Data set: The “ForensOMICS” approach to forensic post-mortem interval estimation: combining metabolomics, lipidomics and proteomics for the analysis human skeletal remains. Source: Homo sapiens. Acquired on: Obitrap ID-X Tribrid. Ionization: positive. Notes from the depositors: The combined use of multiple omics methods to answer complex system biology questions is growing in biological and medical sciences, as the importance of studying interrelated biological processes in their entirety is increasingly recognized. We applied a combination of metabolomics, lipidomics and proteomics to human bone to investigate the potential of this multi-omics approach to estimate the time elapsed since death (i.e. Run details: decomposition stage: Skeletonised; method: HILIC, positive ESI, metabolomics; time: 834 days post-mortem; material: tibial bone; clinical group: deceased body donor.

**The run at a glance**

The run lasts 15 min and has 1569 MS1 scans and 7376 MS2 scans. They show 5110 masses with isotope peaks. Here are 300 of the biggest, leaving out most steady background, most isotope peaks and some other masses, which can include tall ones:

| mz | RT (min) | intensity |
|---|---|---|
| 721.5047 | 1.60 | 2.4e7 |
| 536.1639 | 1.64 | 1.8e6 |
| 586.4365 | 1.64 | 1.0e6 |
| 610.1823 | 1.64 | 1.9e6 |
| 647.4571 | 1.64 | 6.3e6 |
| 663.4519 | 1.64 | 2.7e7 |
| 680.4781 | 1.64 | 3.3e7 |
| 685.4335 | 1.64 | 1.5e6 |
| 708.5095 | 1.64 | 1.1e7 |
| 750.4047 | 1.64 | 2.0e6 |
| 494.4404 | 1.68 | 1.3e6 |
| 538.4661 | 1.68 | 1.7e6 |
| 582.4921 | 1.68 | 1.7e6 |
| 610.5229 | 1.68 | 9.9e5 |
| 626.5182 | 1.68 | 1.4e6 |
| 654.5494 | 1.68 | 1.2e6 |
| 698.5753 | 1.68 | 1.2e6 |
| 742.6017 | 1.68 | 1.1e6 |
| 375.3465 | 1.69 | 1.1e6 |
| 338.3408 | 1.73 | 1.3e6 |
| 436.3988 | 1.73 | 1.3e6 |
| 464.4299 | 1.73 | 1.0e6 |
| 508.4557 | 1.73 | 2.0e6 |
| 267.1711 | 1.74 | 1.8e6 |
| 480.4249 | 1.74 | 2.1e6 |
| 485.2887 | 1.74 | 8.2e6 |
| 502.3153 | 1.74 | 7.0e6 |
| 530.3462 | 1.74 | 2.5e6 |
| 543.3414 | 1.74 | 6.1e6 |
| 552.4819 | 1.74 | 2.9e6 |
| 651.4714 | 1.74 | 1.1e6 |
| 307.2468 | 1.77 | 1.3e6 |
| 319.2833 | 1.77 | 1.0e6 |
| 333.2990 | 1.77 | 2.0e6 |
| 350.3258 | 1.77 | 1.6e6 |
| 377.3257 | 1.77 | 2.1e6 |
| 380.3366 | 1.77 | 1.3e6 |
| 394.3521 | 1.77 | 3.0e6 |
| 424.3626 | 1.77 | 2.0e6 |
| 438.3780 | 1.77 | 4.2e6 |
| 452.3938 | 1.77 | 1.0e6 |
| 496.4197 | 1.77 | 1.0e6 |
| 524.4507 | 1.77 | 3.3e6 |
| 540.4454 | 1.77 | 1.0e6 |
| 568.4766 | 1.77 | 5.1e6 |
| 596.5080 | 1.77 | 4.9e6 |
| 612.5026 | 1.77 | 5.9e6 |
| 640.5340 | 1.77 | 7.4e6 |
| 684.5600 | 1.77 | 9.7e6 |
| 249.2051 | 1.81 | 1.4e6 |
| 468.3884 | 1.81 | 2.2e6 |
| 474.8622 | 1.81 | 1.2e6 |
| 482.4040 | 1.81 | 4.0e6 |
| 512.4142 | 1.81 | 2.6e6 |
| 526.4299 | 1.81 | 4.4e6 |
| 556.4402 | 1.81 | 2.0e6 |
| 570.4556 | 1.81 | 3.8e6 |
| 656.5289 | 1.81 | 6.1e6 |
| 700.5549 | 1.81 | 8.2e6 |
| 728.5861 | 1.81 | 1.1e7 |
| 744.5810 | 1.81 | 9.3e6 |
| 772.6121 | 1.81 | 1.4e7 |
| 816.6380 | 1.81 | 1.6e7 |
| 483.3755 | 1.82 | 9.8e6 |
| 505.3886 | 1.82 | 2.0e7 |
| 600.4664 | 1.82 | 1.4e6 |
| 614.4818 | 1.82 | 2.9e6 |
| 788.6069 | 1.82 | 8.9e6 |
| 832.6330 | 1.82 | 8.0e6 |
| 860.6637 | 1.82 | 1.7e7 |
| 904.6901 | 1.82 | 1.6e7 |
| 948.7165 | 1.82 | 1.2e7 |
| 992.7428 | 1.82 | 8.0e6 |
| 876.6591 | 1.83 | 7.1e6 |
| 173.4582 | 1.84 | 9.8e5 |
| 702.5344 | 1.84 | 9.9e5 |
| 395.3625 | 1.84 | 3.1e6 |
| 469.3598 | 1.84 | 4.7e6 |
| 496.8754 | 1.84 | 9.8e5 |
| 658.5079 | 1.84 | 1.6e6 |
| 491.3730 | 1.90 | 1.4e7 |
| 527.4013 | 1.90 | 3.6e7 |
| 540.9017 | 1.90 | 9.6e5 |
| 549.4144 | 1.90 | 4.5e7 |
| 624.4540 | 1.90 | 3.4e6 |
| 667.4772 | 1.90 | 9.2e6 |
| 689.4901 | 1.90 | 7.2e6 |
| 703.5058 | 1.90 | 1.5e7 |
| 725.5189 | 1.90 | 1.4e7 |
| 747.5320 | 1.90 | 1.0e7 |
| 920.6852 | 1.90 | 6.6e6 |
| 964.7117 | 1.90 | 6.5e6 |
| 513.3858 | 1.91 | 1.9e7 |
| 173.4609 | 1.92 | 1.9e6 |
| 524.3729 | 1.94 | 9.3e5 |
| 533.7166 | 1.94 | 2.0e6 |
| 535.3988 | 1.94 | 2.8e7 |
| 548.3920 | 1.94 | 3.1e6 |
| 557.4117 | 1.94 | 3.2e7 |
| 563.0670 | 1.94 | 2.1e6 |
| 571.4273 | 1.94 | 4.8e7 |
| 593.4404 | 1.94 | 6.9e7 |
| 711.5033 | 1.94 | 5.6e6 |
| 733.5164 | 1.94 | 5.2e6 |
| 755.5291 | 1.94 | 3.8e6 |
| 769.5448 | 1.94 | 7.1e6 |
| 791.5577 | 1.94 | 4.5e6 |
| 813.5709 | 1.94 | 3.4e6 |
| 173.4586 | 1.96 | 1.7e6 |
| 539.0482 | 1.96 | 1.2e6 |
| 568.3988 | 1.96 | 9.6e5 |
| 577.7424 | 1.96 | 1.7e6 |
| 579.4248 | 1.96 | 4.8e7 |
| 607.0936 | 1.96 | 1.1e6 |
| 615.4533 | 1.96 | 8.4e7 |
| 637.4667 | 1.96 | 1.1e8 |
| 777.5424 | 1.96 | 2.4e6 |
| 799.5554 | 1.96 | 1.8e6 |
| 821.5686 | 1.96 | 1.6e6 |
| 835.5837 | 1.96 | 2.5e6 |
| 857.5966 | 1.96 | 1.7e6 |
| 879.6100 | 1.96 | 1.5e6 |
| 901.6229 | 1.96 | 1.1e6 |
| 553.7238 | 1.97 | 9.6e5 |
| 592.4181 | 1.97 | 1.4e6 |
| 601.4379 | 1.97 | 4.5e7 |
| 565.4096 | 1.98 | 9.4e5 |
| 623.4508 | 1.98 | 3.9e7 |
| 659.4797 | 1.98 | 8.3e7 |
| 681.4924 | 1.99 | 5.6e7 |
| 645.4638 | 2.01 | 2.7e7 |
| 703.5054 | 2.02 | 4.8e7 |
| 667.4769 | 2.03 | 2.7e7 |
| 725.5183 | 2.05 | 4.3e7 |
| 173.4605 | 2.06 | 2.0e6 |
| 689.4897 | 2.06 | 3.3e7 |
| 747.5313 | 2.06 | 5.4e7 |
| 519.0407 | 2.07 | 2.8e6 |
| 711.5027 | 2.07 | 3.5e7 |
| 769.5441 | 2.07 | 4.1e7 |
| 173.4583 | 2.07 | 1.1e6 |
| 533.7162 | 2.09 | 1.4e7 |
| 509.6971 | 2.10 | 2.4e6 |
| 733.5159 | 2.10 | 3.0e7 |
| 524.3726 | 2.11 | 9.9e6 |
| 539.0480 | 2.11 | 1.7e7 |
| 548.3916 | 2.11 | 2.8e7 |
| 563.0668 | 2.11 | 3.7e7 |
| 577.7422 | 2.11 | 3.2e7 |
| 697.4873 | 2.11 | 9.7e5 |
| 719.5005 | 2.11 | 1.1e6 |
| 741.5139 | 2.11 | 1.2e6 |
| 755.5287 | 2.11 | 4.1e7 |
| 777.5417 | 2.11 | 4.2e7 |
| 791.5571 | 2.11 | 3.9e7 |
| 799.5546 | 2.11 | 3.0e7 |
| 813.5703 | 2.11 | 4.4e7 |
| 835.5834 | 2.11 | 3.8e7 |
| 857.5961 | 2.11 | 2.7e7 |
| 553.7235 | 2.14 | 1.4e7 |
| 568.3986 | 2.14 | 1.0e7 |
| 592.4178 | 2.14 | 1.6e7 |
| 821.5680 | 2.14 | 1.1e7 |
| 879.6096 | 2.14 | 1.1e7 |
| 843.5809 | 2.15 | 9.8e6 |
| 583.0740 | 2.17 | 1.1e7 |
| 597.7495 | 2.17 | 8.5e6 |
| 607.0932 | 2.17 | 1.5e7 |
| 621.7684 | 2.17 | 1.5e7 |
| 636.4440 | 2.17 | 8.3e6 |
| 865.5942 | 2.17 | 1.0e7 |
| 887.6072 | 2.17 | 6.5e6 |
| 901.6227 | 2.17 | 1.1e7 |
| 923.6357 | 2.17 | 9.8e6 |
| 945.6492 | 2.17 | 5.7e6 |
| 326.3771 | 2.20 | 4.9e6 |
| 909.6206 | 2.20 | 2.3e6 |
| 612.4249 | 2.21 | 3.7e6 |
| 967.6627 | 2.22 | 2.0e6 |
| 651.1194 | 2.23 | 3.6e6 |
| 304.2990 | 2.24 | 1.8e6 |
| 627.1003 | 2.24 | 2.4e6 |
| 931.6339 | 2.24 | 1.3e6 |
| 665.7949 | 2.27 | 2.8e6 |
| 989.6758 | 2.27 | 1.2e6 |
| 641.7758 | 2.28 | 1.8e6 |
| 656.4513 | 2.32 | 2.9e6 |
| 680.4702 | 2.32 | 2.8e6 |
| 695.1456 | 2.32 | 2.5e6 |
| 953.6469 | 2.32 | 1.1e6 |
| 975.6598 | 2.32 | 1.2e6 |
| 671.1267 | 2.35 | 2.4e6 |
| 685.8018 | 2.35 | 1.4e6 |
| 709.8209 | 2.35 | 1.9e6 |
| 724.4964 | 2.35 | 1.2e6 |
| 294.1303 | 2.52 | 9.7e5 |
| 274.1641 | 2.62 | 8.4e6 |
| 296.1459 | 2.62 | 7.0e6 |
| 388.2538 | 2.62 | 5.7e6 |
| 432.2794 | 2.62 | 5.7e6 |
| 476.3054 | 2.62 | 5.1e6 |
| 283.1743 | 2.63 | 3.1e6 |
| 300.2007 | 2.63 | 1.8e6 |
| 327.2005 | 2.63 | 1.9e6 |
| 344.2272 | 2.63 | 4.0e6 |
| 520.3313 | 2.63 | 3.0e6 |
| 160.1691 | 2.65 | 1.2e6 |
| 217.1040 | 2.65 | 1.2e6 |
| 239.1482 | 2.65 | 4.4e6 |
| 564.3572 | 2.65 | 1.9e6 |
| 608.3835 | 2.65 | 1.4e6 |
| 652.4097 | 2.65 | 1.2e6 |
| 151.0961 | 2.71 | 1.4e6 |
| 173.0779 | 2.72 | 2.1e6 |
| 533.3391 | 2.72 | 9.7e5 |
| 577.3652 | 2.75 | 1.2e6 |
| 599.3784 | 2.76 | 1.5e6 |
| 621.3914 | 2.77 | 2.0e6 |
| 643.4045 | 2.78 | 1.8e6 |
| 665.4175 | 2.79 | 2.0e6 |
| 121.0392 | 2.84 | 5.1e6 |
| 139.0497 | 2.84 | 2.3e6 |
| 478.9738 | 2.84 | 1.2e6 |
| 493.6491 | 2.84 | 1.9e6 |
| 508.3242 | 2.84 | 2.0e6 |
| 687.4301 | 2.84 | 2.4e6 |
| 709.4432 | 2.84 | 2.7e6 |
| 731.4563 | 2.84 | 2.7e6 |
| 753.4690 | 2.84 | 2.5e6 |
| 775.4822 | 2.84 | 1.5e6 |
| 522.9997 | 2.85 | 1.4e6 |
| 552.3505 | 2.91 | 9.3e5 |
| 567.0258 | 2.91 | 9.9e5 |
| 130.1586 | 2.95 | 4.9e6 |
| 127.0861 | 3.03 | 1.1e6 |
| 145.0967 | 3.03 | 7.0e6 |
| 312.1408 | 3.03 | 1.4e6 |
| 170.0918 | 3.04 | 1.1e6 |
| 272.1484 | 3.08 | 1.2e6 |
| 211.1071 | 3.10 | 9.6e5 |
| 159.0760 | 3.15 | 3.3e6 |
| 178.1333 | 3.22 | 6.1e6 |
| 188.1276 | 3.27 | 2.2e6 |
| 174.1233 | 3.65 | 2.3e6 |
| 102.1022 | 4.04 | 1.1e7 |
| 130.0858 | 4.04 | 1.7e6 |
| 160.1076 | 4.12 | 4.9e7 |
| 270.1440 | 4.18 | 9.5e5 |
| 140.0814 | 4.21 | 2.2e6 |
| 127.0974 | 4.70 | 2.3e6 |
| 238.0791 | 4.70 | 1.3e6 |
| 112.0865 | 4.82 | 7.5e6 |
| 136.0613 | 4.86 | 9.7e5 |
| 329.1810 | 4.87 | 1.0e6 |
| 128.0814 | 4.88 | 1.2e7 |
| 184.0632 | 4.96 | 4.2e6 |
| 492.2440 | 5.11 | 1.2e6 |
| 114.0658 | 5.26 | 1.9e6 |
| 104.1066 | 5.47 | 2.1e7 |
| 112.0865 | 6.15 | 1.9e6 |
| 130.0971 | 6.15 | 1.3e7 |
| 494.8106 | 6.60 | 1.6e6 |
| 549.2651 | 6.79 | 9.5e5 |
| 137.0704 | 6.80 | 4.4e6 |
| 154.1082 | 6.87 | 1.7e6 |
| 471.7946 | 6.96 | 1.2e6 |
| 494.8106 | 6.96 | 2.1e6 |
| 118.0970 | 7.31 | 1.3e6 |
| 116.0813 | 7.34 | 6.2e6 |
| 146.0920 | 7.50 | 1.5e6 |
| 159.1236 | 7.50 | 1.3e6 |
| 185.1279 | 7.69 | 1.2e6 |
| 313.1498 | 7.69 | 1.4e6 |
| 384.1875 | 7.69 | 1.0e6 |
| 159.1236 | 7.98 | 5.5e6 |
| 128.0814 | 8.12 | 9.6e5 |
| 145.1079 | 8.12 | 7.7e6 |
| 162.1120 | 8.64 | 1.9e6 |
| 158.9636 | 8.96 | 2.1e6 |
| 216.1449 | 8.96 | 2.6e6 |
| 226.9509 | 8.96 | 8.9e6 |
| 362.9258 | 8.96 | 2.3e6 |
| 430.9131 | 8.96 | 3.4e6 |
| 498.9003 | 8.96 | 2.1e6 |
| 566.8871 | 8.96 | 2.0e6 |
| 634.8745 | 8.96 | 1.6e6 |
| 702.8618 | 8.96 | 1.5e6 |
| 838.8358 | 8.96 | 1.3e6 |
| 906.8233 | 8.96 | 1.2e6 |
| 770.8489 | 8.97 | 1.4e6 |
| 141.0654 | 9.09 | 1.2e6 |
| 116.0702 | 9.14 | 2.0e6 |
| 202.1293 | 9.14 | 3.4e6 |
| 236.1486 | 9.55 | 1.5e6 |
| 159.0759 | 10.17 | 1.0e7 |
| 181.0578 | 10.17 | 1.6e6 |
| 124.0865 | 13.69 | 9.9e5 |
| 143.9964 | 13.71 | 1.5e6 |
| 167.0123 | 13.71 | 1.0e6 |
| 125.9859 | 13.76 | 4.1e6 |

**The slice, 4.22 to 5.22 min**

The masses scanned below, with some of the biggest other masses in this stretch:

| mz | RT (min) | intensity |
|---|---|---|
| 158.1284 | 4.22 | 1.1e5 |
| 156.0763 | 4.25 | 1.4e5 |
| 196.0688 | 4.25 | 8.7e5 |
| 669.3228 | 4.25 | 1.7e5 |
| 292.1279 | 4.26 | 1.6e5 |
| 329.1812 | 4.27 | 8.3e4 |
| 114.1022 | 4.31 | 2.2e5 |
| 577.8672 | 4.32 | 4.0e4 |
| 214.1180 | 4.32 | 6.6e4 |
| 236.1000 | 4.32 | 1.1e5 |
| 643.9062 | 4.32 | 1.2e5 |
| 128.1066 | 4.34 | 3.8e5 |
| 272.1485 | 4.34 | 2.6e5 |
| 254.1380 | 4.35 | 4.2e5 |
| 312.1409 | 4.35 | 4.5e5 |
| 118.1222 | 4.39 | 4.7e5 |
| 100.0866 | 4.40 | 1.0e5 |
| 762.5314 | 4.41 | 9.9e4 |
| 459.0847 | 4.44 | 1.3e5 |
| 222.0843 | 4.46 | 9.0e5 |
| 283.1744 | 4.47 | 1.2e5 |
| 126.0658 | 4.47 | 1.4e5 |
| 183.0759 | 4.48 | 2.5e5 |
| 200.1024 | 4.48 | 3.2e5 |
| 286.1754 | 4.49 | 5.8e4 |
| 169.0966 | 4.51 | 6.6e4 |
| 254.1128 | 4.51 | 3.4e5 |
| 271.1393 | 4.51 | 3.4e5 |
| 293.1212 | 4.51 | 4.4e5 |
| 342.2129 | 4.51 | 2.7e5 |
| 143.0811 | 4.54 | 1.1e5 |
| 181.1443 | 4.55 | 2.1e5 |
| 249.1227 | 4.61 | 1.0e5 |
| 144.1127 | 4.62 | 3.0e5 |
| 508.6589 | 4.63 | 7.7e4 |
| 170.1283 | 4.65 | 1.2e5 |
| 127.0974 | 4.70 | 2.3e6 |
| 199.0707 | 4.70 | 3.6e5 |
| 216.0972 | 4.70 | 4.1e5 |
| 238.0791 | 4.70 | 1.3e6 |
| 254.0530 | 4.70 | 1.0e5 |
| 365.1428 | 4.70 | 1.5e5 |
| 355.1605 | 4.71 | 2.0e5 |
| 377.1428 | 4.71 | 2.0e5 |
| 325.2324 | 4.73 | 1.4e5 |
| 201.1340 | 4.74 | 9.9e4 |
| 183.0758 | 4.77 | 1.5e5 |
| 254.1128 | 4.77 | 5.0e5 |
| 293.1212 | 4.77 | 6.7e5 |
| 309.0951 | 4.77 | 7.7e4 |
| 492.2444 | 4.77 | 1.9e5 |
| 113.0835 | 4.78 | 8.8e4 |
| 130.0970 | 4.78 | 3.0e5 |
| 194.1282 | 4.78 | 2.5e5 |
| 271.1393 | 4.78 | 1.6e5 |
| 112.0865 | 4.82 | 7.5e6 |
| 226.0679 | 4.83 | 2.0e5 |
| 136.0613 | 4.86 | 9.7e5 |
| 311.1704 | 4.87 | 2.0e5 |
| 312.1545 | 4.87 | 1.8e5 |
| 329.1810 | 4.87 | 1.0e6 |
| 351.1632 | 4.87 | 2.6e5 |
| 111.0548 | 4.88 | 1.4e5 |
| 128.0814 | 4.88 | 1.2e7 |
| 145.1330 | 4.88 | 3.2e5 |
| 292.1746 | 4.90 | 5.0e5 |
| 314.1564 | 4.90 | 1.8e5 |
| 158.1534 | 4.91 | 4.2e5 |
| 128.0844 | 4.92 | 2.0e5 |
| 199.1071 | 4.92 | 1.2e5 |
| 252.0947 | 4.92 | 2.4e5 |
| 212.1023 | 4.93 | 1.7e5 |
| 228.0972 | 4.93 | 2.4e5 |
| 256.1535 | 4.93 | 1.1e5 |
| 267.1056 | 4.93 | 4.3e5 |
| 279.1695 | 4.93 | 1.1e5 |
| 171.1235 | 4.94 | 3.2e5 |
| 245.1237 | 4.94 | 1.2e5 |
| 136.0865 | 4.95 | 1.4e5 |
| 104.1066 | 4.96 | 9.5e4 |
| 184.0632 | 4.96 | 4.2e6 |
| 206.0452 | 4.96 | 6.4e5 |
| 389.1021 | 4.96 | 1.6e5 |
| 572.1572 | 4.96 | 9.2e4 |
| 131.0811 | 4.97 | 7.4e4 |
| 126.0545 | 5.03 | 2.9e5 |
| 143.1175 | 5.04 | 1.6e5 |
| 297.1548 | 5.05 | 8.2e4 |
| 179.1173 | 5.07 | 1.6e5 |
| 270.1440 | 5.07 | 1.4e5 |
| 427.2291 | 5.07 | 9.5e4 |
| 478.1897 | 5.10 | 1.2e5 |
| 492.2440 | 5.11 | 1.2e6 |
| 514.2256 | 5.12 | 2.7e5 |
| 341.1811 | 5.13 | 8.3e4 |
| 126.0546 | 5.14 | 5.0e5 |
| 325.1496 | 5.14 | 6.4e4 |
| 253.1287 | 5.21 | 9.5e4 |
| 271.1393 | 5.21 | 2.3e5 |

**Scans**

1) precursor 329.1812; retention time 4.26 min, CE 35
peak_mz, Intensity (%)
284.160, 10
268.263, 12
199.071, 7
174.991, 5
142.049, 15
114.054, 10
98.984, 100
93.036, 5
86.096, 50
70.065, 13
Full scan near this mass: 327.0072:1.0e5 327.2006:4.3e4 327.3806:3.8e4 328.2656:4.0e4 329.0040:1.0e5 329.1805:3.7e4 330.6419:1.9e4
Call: Ion formula probably C14H25N4O5+. Another ion of the same compound would help confirm this. Much of the strong signal is not assigned to this ion. The spectrum may be mixed.

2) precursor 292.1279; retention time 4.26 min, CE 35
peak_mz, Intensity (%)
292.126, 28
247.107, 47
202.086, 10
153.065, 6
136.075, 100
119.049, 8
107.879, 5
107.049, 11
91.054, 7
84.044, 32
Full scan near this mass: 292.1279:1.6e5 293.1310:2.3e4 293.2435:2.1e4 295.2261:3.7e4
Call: Ion formula probably C14H18N3O4+. Estimated probability 0.76. Likely class: Carboxylic acids and derivatives.
Fragment ions: 292.126: precursor | 247.107: C13H15N2O3+ (CH3NO lost) | 202.086: C12H12NO2+ (C2H6N2O2 lost) | 153.065: C7H9N2O2+ | 136.075: C8H10NO+ | 119.049: C8H7O+ | 107.049: C7H7O+ | 91.054: C7H7+ | 84.044: C4H6NO+

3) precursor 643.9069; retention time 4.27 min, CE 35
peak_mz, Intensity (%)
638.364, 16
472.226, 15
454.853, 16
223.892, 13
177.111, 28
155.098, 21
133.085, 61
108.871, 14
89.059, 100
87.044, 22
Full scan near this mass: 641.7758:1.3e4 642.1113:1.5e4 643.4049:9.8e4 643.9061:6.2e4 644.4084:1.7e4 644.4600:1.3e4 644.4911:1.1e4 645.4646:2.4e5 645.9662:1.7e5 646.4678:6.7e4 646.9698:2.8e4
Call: Formula: undetermined. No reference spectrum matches. The spectrum may be mixed.

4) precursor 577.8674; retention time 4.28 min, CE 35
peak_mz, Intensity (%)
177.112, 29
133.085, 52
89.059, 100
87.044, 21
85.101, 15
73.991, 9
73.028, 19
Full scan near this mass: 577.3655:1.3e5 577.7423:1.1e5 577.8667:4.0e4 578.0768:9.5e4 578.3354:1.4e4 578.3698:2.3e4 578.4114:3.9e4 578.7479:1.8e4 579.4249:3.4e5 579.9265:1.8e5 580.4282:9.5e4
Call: Formula: undetermined. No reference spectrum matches. The spectrum may be mixed.

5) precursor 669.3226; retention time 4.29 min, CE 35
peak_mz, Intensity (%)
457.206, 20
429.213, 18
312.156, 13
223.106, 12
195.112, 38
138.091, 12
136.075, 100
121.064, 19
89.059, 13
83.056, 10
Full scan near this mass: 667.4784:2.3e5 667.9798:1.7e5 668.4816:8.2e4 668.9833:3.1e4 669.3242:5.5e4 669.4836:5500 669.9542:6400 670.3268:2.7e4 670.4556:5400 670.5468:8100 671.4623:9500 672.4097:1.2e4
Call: Ion formula probably C33H45N6O9+. Estimated probability 0.61.
Fragment ions: 457.206: C23H29N4O6+ | 223.106: C11H15N2O3+ | 195.112: C10H15N2O2+ | 138.091: C8H12NO+ | 136.075: C8H10NO+ | 121.064: C8H9O+
Ranked candidates for C33H44N6O9 [M+H]+: CC(C)CC(NC(=O)C1CCC(=O)N1)C(=O)NC(CO)C(=O)NC(Cc1ccc(O)cc1)C(=O)NCC(=O)NCCc1ccc(O)cc1 (in silico), p=15% | other, p=85%

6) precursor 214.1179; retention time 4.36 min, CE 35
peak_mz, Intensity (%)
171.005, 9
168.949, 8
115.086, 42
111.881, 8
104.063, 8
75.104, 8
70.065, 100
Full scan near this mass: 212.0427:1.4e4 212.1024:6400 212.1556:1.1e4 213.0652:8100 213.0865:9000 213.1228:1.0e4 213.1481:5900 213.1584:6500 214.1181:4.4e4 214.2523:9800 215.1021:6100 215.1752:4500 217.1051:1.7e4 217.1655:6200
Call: Ion formula probably C9H16N3O3+. Estimated probability 0.88.
Fragment ions: 115.086: C5H11N2O+ (C4H5NO2 lost) | 70.065: C4H8N+
Ranked candidates for C9H15N3O3 [M+H]+: 1-(2-acetamidoacetyl)pyrrolidine-2-carboxamide, CC(=O)NCC(=O)N1CCCC1C(N)=O, p=14% | other, p=86%

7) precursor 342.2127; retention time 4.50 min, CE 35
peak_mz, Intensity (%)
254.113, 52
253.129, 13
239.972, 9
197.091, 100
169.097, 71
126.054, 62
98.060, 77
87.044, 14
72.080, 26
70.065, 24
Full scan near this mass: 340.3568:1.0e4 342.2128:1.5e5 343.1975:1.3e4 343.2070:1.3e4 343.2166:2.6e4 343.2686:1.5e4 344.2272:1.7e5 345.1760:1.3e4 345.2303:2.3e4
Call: Formula: undetermined. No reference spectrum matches.

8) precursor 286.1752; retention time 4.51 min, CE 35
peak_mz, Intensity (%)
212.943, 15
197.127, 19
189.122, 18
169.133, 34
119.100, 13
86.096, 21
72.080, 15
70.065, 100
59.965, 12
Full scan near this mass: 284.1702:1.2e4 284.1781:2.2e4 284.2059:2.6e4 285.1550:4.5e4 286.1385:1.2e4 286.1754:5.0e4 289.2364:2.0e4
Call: [M+H]+ of C13H23N3O4; a weak lead is Pro-Val-Ala, CC(NC(=O)C(NC(=O)C1CCCN1)C(C)C)C(=O)O or something close to it. Estimated probability 0.66. Likely class: Carboxylic acids and derivatives.
Fragment ions: 197.127: C10H17N2O2+ (C3H7NO2 lost) | 189.122: C8H17N2O3+ (C5H7NO lost) | 169.133: C9H17N2O+ | 86.096: C5H12N+ | 72.080: C4H10N+ | 70.065: C4H8N+

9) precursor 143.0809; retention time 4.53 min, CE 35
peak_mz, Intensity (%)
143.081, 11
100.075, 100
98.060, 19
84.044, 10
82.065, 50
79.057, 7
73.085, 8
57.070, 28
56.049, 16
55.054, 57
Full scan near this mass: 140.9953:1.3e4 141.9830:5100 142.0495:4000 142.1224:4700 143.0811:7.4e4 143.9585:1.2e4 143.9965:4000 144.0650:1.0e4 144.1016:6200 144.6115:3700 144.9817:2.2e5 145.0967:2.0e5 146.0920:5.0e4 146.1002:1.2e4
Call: C6H11N2O2+; most likely C6H10N2O2 as [M+H]+. No structure assigned. Estimated probability 0.76.
Fragment ions: 143.081: precursor | 100.075: C5H10NO+ (HNCO lost) | 98.060: C5H8NO+ (CH3NO lost) | 84.044: C4H6NO+ (C2H5NO lost) | 82.065: C5H8N+ (CH3NO2 lost) | 57.070: C4H9+ (C2H2N2O2 lost) | 56.049: C3H6N+ (C3H5NO2 lost) | 55.054: C4H7+ (C2H4N2O2 lost)

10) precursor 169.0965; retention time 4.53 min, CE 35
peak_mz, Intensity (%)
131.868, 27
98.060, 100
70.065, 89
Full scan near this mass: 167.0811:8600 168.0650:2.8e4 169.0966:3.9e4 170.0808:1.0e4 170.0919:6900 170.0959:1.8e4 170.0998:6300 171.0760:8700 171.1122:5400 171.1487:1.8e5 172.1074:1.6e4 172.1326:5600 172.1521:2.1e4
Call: C8H13N2O2+; most likely C8H12N2O2 as [M+H]+. No structure assigned. Estimated probability 0.79.
Fragment ions: 98.060: C5H8NO+ (C3H5NO lost) | 70.065: C4H8N+ (C4H5NO2 lost)

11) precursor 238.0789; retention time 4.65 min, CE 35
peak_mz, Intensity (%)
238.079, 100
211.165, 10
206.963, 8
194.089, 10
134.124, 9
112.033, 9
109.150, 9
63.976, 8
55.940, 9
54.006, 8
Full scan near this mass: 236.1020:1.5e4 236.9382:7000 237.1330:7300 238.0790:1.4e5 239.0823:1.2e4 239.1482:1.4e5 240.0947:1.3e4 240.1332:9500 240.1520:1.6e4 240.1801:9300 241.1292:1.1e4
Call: Ion formula probably C8H13N3NaO4+. A better scan would help confirm this.

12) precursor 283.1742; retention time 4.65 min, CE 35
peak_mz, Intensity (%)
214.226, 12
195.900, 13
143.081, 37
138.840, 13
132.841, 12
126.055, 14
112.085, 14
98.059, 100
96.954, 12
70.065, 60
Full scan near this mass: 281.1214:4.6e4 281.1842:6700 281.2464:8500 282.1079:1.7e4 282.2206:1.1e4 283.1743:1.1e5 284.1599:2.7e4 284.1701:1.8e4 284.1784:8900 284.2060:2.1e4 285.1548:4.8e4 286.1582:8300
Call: Formula: undetermined. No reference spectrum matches.

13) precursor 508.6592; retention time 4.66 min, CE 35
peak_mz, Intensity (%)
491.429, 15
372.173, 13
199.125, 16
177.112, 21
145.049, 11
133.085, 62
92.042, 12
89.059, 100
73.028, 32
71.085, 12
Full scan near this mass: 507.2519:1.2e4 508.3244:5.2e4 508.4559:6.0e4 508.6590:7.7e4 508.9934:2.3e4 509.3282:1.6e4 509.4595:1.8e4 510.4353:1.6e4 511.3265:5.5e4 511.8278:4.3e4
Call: Formula: undetermined. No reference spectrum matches. The spectrum may be mixed.

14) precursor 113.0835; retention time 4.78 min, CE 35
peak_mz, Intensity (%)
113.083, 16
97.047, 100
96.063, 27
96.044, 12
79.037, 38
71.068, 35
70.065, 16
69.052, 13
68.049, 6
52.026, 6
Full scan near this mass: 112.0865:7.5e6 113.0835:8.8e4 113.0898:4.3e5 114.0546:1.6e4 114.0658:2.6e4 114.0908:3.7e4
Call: Formula: undetermined. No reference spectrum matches. The spectrum may be mixed.

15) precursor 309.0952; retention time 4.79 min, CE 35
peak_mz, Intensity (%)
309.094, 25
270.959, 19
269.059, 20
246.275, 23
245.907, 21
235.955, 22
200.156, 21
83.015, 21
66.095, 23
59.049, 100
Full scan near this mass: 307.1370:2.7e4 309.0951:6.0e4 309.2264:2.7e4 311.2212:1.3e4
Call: The ion is C11H18KN4O4+. Another ion of the same compound would help confirm this. Much of the strong signal is not assigned to this ion.

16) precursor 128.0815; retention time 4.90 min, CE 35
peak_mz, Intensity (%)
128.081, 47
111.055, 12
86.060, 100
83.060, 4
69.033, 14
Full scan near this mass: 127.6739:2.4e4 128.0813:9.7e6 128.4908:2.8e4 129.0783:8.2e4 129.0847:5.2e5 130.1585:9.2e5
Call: The ion is C5H10N3O+. Estimated probability 1.00.
Fragment ions: 128.081: precursor | 111.055: C5H7N2O+ (NH3 lost) | 86.060: C4H8NO+ (CH2N2 lost) | 83.060: C4H7N2+ (CH3NO lost) | 69.033: C4H5O+ (CH5N3 lost)

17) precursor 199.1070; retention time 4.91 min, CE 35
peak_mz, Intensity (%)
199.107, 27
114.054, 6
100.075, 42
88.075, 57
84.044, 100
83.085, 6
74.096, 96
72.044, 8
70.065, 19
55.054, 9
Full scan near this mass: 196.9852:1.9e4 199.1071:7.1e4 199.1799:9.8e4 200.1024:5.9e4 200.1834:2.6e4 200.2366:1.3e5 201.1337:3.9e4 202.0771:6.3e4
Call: The ion is C9H15N2O3+. Estimated probability 1.00.
Fragment ions: 199.107: precursor | 114.054: C5H8NO2+ (C4H7NO lost) | 100.075: C5H10NO+ (C4H5NO2 lost) | 88.075: C4H10NO+ | 84.044: C4H6NO+ | 83.085: C6H11+ | 74.096: C4H12N+ | 72.044: C3H6NO+ | 70.065: C4H8N+ | 55.054: C4H7+
Ranked candidates for C9H14N2O3 [M+H]+: 5-(morpholine-4-carbonyl)pyrrolidin-2-one, O=C1CCC(C(=O)N2CCOCC2)N1, p=46% | 5-(oxazinane-2-carbonyl)pyrrolidin-2-one, O=C1CCC(C(=O)N2CCCCO2)N1, p=6% | other, p=48%

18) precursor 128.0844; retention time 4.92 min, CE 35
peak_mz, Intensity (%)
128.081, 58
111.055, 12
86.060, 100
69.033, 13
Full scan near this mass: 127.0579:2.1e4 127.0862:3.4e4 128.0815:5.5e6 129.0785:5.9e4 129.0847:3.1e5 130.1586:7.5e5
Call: C5H10N3O+; most likely C5H9N3O as [M+H]+. No structure assigned. Estimated probability 0.90.
Fragment ions: 128.081: precursor | 111.055: C5H7N2O+ (NH3 lost) | 86.060: C4H8NO+ (CH2N2 lost) | 69.033: C4H5O+ (CH5N3 lost)
Ranked candidates for C5H11N3O2 [M+H-H2O]+: 4-guanidinobutanoic acid, NC(N)=NCCCC(=O)O, p=11% | other, p=89%

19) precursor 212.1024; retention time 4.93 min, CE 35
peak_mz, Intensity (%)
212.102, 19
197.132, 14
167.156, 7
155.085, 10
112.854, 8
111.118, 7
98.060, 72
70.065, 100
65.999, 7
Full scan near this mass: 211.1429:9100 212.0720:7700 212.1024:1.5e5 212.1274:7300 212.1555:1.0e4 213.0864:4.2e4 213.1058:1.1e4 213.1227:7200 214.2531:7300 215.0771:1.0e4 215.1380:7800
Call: The ion is C9H14N3O3+. Estimated probability 1.00.
Fragment ions: 212.102: precursor | 98.060: C5H8NO+ | 70.065: C4H8N+

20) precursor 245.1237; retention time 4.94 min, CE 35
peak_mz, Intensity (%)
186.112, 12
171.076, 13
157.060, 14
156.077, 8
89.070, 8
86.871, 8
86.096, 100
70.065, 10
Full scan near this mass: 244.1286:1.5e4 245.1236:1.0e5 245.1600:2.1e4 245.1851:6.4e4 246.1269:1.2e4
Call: C9H17N4O4+; most likely C9H16N4O4 as [M+H]+. No structure assigned. Estimated probability 0.85. Likely class: Carboxylic acids and derivatives.
Fragment ions: 171.076: C7H11N2O3+ (C2H6N2O lost) | 157.060: C6H9N2O3+ (C3H8N2O lost) | 156.077: C6H10N3O2+ (C3H7NO2 lost) | 89.070: C3H9N2O+ | 86.096: C5H12N+ | 70.065: C4H8N+

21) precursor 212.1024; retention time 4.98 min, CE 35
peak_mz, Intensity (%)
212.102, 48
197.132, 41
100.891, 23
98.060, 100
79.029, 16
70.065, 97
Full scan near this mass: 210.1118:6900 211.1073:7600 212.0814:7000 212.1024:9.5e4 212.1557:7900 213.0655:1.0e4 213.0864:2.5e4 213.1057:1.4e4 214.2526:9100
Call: The ion is C9H14N3O3+. Estimated probability 1.00.
Fragment ions: 212.102: precursor | 98.060: C5H8NO+ | 79.029: C4H3N2+ | 70.065: C4H8N+

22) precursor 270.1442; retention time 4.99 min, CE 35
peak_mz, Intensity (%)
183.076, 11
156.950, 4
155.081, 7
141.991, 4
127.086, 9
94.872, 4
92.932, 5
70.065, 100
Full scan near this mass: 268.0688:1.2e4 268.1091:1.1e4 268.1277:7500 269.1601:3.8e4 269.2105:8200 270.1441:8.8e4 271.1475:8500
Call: C12H20N3O4+; most likely C12H19N3O4 as [M+H]+. No structure assigned. Estimated probability 0.98. Likely class: Carboxylic acids and derivatives.
Fragment ions: 183.076: C8H11N2O3+ (C4H9NO lost) | 155.081: C7H11N2O2+ | 127.086: C6H11N2O+ | 70.065: C4H8N+

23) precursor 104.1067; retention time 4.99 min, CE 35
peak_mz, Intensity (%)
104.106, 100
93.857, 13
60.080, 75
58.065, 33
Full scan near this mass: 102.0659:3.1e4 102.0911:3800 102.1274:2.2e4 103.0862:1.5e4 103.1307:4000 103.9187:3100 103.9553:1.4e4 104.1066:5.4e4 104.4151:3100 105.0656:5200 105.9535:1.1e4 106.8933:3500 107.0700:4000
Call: The ion is C5H14NO+. Estimated probability 1.00. Likely class: Organonitrogen compounds. May be an in-source fragment.
Fragment ions: 104.106: precursor | 60.080: C3H10N+ (C2H4O lost) | 58.065: C3H8N+ (C2H6O lost)

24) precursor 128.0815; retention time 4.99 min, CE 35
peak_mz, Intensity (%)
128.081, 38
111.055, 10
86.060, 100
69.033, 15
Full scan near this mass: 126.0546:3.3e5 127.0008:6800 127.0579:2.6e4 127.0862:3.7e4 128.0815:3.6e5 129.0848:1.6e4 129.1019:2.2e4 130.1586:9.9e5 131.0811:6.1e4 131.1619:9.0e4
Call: The ion is C5H10N3O+. Estimated probability 1.00.
Fragment ions: 128.081: precursor | 111.055: C5H7N2O+ (NH3 lost) | 86.060: C4H8NO+ (CH2N2 lost) | 69.033: C4H5O+ (CH5N3 lost)
Ranked candidates: 4-guanidinobutanoic acid, NC(N)=NCCCC(=O)O as [M+H-H2O]+, p=7% | NC1=NCCCC(=O)N1 as [M+H]+ (in silico), p=4% | other, p=89%

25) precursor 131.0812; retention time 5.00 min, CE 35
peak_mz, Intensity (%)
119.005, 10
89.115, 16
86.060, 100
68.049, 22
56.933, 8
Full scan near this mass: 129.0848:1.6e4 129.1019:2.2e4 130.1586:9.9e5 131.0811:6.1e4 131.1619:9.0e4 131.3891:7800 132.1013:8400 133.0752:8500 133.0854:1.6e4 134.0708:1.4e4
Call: C5H11N2O2+; most likely C5H10N2O2 as [M+H]+. No structure assigned. Estimated probability 0.90.
Fragment ions: 86.060: C4H8NO+ (CH3NO lost) | 68.049: C4H6N+ (CH5NO2 lost)

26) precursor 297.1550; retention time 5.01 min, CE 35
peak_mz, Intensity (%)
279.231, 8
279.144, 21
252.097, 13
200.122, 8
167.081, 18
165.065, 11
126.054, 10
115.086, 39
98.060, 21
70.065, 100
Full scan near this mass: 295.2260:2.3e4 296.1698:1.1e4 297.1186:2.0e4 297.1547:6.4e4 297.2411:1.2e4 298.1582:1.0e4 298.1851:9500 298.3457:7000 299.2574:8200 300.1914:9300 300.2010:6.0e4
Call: C13H21N4O4+; most likely C13H20N4O4 as [M+H]+. No structure assigned. Estimated probability 0.97.
Fragment ions: 279.144: C13H19N4O3+ (H2O lost) | 252.097: C11H14N3O4+ (C2H7N lost) | 167.081: C8H11N2O2+ | 165.065: C8H9N2O2+ | 126.054: C6H8NO2+ | 115.086: C5H11N2O+ | 98.060: C5H8NO+ | 70.065: C4H8N+
Ranked candidates for C13H20N4O4 [M+H]+: NC(=O)C1CCCN1C(=O)CNC(=O)C1CCCN1C=O (in silico), p=13% | CC(NC(=O)C1CCC(=O)N1)C(=O)N1CCCC1C(N)=O, p=4% | other, p=83%

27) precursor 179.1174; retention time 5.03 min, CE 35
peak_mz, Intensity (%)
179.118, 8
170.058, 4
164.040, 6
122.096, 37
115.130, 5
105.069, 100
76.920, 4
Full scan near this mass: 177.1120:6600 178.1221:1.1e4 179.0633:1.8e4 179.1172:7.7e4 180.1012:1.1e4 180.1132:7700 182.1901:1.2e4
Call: The ion is C10H15N2O+. Estimated probability 1.00.
Fragment ions: 179.118: precursor | 122.096: C8H12N+ (C2H3NO lost) | 105.069: C8H9+ (C2H6N2O lost)

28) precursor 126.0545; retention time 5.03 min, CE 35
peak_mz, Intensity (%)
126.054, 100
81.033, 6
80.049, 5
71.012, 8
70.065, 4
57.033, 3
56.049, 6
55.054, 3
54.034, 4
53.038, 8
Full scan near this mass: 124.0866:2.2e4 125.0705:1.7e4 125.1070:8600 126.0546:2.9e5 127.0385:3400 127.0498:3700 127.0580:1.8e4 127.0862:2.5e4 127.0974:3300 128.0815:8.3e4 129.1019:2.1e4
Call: The ion is C6H8NO2+. Estimated probability 1.00.
Fragment ions: 126.054: precursor | 81.033: C5H5O+ (CH3NO lost) | 80.049: C5H6N+ (CH2O2 lost) | 71.012: C3H3O2+ (C3H5N lost) | 70.065: C4H8N+ (C2O2 lost) | 57.033: C3H5O+ (C3H3NO lost) | 56.049: C3H6N+ (C3H2O2 lost) | 55.054: C4H7+ (C2HNO2 lost) | 54.034: C3H4N+ (C3H4O2 lost) | 53.038: C4H5+ (C2H3NO2 lost)

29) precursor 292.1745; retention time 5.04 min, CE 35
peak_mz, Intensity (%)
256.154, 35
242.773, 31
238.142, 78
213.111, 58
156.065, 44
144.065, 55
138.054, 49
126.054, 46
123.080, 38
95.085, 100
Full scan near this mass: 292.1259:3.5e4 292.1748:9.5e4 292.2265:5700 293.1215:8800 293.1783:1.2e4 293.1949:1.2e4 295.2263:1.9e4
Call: C13H26NO6+; most likely C13H25NO6 as [M+H]+. No structure assigned. Estimated probability 0.80. Likely class: Organooxygen compounds.
Fragment ions: 256.154: C13H22NO4+ (2 H2O lost) | 238.142: C13H20NO3+ (3 H2O lost) | 213.111: C11H17O4+ | 156.065: C7H10NO3+ | 144.065: C6H10NO3+ | 138.054: C7H8NO2+ | 126.054: C6H8NO2+ | 123.080: C8H11O+ | 95.085: C7H11+

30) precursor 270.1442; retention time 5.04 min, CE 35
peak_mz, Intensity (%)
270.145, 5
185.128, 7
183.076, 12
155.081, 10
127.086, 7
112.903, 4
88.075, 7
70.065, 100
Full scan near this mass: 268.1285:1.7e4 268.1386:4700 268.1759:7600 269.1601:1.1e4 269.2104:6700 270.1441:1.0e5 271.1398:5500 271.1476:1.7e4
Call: C12H20N3O4+; most likely C12H19N3O4 as [M+H]+. No structure assigned. Estimated probability 0.99. Likely class: Carboxylic acids and derivatives.
Fragment ions: 270.145: precursor | 185.128: C9H17N2O2+ (C3H3NO2 lost) | 183.076: C8H11N2O3+ (C4H9NO lost) | 155.081: C7H11N2O2+ | 127.086: C6H11N2O+ | 88.075: C4H10NO+ | 70.065: C4H8N+

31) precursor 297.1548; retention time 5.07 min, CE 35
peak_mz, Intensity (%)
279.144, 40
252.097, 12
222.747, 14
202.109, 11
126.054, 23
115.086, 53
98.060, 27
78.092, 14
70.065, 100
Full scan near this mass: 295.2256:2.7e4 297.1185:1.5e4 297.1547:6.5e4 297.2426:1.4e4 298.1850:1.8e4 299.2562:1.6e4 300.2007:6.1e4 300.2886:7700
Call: C13H21N4O4+; most likely C13H20N4O4 as [M+H]+. No structure assigned. Estimated probability 0.96.
Fragment ions: 279.144: C13H19N4O3+ (H2O lost) | 252.097: C11H14N3O4+ (C2H7N lost) | 202.109: C12H14N2O+• | 126.054: C6H8NO2+ | 115.086: C5H11N2O+ | 98.060: C5H8NO+ | 70.065: C4H8N+
Ranked candidates for C13H20N4O4 [M+H]+: NC(=O)C1CCCN1C(=O)CNC(=O)C1CCCN1C=O (in silico), p=13% | CC(NC(=O)C1CCC(=O)N1)C(=O)N1CCCC1C(N)=O, p=4% | other, p=83%

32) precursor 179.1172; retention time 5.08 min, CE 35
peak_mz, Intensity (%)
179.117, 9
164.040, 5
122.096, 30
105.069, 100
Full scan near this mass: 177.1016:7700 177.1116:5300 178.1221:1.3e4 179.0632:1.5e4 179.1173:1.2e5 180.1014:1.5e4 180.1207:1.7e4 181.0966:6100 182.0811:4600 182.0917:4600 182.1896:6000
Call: The ion is C10H15N2O+. Estimated probability 1.00.
Fragment ions: 179.117: precursor | 122.096: C8H12N+ (C2H3NO lost) | 105.069: C8H9+ (C2H6N2O lost)

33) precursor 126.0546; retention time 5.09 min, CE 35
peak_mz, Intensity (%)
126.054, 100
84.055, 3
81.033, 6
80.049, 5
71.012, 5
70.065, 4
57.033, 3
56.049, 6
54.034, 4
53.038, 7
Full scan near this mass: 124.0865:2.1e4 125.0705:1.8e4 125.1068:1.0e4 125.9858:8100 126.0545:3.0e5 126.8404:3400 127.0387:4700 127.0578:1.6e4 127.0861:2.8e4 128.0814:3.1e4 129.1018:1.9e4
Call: The ion is C6H8NO2+. Estimated probability 1.00.
Fragment ions: 126.054: precursor | 81.033: C5H5O+ (CH3NO lost) | 80.049: C5H6N+ (CH2O2 lost) | 71.012: C3H3O2+ (C3H5N lost) | 70.065: C4H8N+ (C2O2 lost) | 57.033: C3H5O+ (C3H3NO lost) | 56.049: C3H6N+ (C3H2O2 lost) | 54.034: C3H4N+ (C3H4O2 lost) | 53.038: C4H5+ (C2H3NO2 lost)

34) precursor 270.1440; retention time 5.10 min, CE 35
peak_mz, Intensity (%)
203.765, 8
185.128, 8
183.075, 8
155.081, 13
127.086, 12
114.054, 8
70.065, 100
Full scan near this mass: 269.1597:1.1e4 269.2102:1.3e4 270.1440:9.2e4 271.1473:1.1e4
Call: C12H20N3O4+; most likely C12H19N3O4 as [M+H]+. No structure assigned. Estimated probability 0.99. Likely class: Carboxylic acids and derivatives.
Fragment ions: 185.128: C9H17N2O2+ (C3H3NO2 lost) | 183.075: C8H11N2O3+ (C4H9NO lost) | 155.081: C7H11N2O2+ | 127.086: C6H11N2O+ | 114.054: C5H8NO2+ | 70.065: C4H8N+

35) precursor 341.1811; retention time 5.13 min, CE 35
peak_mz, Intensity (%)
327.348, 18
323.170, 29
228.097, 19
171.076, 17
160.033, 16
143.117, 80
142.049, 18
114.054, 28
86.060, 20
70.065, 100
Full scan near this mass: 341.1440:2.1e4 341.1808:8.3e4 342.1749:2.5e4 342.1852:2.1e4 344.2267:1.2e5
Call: Ion formula probably C15H25N4O5+. Estimated probability 0.68.
Fragment ions: 323.170: C15H23N4O4+ (H2O lost) | 228.097: C9H14N3O4+ | 171.076: C7H11N2O3+ | 143.117: C7H15N2O+ | 142.049: C6H8NO3+ | 114.054: C5H8NO2+ | 86.060: C4H8NO+ | 70.065: C4H8N+

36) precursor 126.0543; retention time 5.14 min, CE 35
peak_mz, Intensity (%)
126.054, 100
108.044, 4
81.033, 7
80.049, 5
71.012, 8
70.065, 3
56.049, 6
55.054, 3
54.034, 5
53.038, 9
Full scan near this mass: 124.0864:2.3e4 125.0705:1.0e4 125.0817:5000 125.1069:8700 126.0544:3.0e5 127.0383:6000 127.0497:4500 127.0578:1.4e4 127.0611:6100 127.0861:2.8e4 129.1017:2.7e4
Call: The ion is C6H8NO2+. Estimated probability 1.00.
Fragment ions: 126.054: precursor | 108.044: C6H6NO+ (H2O lost) | 81.033: C5H5O+ (CH3NO lost) | 80.049: C5H6N+ (CH2O2 lost) | 71.012: C3H3O2+ (C3H5N lost) | 70.065: C4H8N+ (C2O2 lost) | 56.049: C3H6N+ (C3H2O2 lost) | 55.054: C4H7+ (C2HNO2 lost) | 54.034: C3H4N+ (C3H4O2 lost) | 53.038: C4H5+ (C2H3NO2 lost)

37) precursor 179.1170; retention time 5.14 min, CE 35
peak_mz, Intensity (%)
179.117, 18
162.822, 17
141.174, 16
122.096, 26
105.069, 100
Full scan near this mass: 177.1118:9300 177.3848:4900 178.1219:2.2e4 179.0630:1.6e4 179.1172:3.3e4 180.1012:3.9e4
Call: The ion is C10H15N2O+. Estimated probability 0.93.
Fragment ions: 179.117: precursor | 122.096: C8H12N+ (C2H3NO lost) | 105.069: C8H9+ (C2H6N2O lost)

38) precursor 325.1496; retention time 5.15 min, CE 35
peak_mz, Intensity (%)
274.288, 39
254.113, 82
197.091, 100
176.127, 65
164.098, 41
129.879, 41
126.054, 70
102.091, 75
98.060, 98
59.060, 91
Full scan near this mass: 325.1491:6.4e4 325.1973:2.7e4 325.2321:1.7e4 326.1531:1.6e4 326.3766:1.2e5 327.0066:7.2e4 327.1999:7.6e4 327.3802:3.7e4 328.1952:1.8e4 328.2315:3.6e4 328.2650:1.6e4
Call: The ion is C14H21N4O5+. Estimated probability 0.93.
Fragment ions: 254.113: C11H16N3O4+ (C3H5NO lost) | 197.091: C9H13N2O3+ | 176.127: C8H18NO3+ | 126.054: C6H8NO2+ | 102.091: C5H12NO+ | 98.060: C5H8NO+ | 59.060: C2H7N2+

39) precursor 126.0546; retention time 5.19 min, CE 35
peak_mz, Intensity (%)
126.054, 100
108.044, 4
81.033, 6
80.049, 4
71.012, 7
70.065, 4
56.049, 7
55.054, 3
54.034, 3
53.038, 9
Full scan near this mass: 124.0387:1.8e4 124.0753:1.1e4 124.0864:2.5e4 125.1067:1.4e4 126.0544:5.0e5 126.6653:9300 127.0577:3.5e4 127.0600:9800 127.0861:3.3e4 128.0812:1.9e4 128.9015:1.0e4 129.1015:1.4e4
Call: The ion is C6H8NO2+. Estimated probability 1.00.
Fragment ions: 126.054: precursor | 108.044: C6H6NO+ (H2O lost) | 81.033: C5H5O+ (CH3NO lost) | 80.049: C5H6N+ (CH2O2 lost) | 71.012: C3H3O2+ (C3H5N lost) | 70.065: C4H8N+ (C2O2 lost) | 56.049: C3H6N+ (C3H2O2 lost) | 55.054: C4H7+ (C2HNO2 lost) | 54.034: C3H4N+ (C3H4O2 lost) | 53.038: C4H5+ (C2H3NO2 lost)

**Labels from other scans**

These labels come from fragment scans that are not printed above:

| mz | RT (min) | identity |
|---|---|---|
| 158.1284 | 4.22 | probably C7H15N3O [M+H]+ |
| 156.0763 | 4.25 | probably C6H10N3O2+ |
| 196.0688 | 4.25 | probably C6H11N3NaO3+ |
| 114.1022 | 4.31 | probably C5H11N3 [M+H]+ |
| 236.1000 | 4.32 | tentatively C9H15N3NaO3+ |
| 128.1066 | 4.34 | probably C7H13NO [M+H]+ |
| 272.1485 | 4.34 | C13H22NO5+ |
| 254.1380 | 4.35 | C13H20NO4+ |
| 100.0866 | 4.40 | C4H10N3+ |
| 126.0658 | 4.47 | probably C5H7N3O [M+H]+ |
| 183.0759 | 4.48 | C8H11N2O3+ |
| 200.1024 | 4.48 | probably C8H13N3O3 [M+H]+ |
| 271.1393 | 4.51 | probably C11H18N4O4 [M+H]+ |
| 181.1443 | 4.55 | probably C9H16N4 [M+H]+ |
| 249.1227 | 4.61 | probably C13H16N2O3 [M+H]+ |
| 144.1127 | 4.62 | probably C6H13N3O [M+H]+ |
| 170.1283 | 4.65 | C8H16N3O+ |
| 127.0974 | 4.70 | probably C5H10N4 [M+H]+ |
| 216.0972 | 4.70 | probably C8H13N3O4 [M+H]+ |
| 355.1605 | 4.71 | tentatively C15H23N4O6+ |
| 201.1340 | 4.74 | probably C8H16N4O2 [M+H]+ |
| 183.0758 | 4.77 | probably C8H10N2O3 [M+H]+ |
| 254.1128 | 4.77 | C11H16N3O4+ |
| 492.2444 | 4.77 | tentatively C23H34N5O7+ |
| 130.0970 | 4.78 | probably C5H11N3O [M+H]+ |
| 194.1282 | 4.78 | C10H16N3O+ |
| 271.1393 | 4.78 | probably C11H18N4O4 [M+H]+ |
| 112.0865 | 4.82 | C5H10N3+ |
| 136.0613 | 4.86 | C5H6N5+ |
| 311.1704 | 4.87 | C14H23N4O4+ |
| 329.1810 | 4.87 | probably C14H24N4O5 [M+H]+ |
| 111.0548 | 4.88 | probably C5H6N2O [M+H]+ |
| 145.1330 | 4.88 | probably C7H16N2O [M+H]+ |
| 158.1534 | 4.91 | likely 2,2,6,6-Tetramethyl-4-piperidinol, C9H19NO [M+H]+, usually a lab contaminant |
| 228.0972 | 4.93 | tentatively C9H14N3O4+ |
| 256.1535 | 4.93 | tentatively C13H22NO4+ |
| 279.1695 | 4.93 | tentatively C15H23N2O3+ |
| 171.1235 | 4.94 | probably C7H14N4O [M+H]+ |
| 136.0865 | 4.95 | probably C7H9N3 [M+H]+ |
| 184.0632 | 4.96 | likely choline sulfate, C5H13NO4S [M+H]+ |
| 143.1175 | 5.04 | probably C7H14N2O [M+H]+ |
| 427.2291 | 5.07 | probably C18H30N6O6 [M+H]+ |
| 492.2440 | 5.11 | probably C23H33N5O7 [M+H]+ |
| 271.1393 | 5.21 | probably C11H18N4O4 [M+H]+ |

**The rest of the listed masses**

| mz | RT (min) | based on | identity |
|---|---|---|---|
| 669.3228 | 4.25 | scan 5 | tentatively C33H45N6O9+ |
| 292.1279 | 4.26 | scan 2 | tentatively C14H18N3O4+ |
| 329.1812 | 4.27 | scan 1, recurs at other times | tentatively C14H25N4O5+ (the spectrum may be mixed) (perhaps background, or a peak's tail) |
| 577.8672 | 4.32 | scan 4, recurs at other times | unknown (perhaps background, or a peak's tail) |
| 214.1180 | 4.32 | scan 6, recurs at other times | tentatively C9H16N3O3+ (perhaps background, or a peak's tail) |
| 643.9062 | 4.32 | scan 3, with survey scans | probably an isotope peak of 643.4045 |
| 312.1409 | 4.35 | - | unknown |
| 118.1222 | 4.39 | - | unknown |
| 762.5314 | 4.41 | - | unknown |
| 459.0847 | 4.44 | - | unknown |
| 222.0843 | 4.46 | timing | probably [M+Na]+ of the molecule that gives 200.1024 (C8H13N3O3) |
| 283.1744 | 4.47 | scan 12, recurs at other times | unknown (perhaps background, or a peak's tail) |
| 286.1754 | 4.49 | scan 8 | tentatively Pro-Val-Ala or an isomer, C13H23N3O4 [M+H]+ |
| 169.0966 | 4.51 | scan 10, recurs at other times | probably C8H12N2O2 [M+H]+ (perhaps background, or a peak's tail) |
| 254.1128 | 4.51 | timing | probably [M+H-NH3]+ of the molecule that gives 271.1393 (C11H18N4O4) |
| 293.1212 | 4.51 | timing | probably [M+Na]+ of the molecule that gives 271.1393 (C11H18N4O4) |
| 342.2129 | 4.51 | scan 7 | unknown |
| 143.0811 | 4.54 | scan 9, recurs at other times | probably C6H10N2O2 [M+H]+ (perhaps background, or a peak's tail) |
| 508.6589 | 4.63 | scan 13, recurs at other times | unknown (perhaps background, or a peak's tail) |
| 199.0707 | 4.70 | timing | probably [M+H-NH3]+ of the molecule that gives 216.0972 (C8H13N3O4) |
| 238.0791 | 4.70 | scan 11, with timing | probably [M+Na]+ of the molecule that gives 216.0972 (C8H13N3O4) |
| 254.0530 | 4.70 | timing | probably [M+K]+ of the molecule that gives 216.0972 (C8H13N3O4) |
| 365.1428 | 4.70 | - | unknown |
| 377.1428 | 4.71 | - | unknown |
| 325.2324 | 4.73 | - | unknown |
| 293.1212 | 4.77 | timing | probably [M+Na]+ of the molecule that gives 271.1393 (C11H18N4O4) |
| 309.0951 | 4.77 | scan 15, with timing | probably [M+K]+ of the molecule that gives 271.1393 (C11H18N4O4) |
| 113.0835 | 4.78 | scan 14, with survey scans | probably an isotope peak of 112.0865 |
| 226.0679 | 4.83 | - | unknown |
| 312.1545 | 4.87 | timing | probably [M+H-NH3]+ of the molecule that gives 329.1810 (C14H24N4O5) |
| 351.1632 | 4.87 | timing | probably [M+Na]+ of the molecule that gives 329.1810 (C14H24N4O5) |
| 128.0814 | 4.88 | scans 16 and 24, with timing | probably [M+NH4]+ of the molecule that gives 111.0548 (C5H6N2O) |
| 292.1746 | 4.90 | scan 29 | probably C13H25NO6 [M+H]+ |
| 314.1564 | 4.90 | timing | probably [M+Na]+ of the molecule that gives 292.1746 (C13H25NO6) |
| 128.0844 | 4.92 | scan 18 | probably C5H9N3O [M+H]+ |
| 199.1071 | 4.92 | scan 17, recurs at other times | C9H15N2O3+ (perhaps background, or a peak's tail) |
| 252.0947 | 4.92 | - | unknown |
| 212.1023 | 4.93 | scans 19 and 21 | C9H14N3O3+ |
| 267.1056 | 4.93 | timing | probably [M+Na]+ of the molecule that gives 245.1237 (C9H16N4O4) |
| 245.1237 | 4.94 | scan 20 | probably C9H16N4O4 [M+H]+ |
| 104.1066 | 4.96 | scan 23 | C5H14NO+ |
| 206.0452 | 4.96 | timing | probably [M+Na]+ of the molecule that gives 184.0632 (likely choline sulfate) |
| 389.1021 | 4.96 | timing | probably [2M+Na]+ of the molecule that gives 184.0632 (likely choline sulfate) |
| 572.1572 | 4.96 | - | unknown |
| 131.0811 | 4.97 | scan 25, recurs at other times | probably C5H10N2O2 [M+H]+ (perhaps background, or a peak's tail) |
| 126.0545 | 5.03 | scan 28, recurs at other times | C6H8NO2+ (perhaps background, or a peak's tail) |
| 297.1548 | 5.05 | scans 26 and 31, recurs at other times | probably C13H20N4O4 [M+H]+ (perhaps background, or a peak's tail) |
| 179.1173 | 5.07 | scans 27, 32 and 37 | C10H15N2O+ |
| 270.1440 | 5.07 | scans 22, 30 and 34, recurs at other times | probably C12H19N3O4 [M+H]+ (perhaps background, or a peak's tail) |
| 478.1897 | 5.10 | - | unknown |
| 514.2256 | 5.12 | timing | probably [M+Na]+ of the molecule that gives 492.2440 (C23H33N5O7) |
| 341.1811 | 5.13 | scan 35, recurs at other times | tentatively C15H25N4O5+ (perhaps background, or a peak's tail) |
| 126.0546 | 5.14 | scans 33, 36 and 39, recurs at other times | C6H8NO2+ (perhaps background, or a peak's tail) |
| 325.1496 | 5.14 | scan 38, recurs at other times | C14H21N4O5+ (perhaps background, or a peak's tail) |
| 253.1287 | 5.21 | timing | probably [M+H-H2O]+ of the molecule that gives 271.1393 (C11H18N4O4) |

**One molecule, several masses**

- At 4.48 min, 2 masses probably come from one molecule, C8H13N3O3: 200.1024 [M+H]+ and 222.0843 [M+Na]+.
- At 4.51 min, 3 masses probably come from one molecule, C11H18N4O4: 271.1393 [M+H]+, 293.1212 [M+Na]+ and 254.1128 [M+H-NH3]+.
- At 4.70 min, 4 masses probably come from one molecule, C8H13N3O4: 216.0972 [M+H]+, 238.0791 [M+Na]+, 254.0530 [M+K]+ and 199.0707 [M+H-NH3]+.
- At 4.78 min, 3 masses probably come from one molecule, C11H18N4O4: 271.1393 [M+H]+, 293.1212 [M+Na]+ and 309.0951 [M+K]+.
- At 4.87 min, 3 masses probably come from one molecule, C14H24N4O5: 329.1810 [M+H]+, 351.1632 [M+Na]+ and 312.1545 [M+H-NH3]+.
- At 4.88 min, 2 masses probably come from one molecule, C5H6N2O: 111.0548 [M+H]+ and 128.0814 [M+NH4]+.
- At 4.90 min, 2 masses probably come from one molecule, C13H25NO6: 292.1746 [M+H]+ and 314.1564 [M+Na]+.
- At 4.94 min, 2 masses probably come from one molecule, C9H16N4O4: 245.1237 [M+H]+ and 267.1056 [M+Na]+.
- At 4.96 min, 3 masses probably come from one molecule, likely choline sulfate (C5H13NO4S): 184.0632 [M+H]+, 206.0452 [M+Na]+ and 389.1021 [2M+Na]+.
- At 5.11 min, 2 masses probably come from one molecule, C23H33N5O7: 492.2440 [M+H]+ and 514.2256 [M+Na]+.
- At 5.21 min, 2 masses probably come from one molecule, C11H18N4O4: 271.1393 [M+H]+ and 253.1287 [M+H-H2O]+.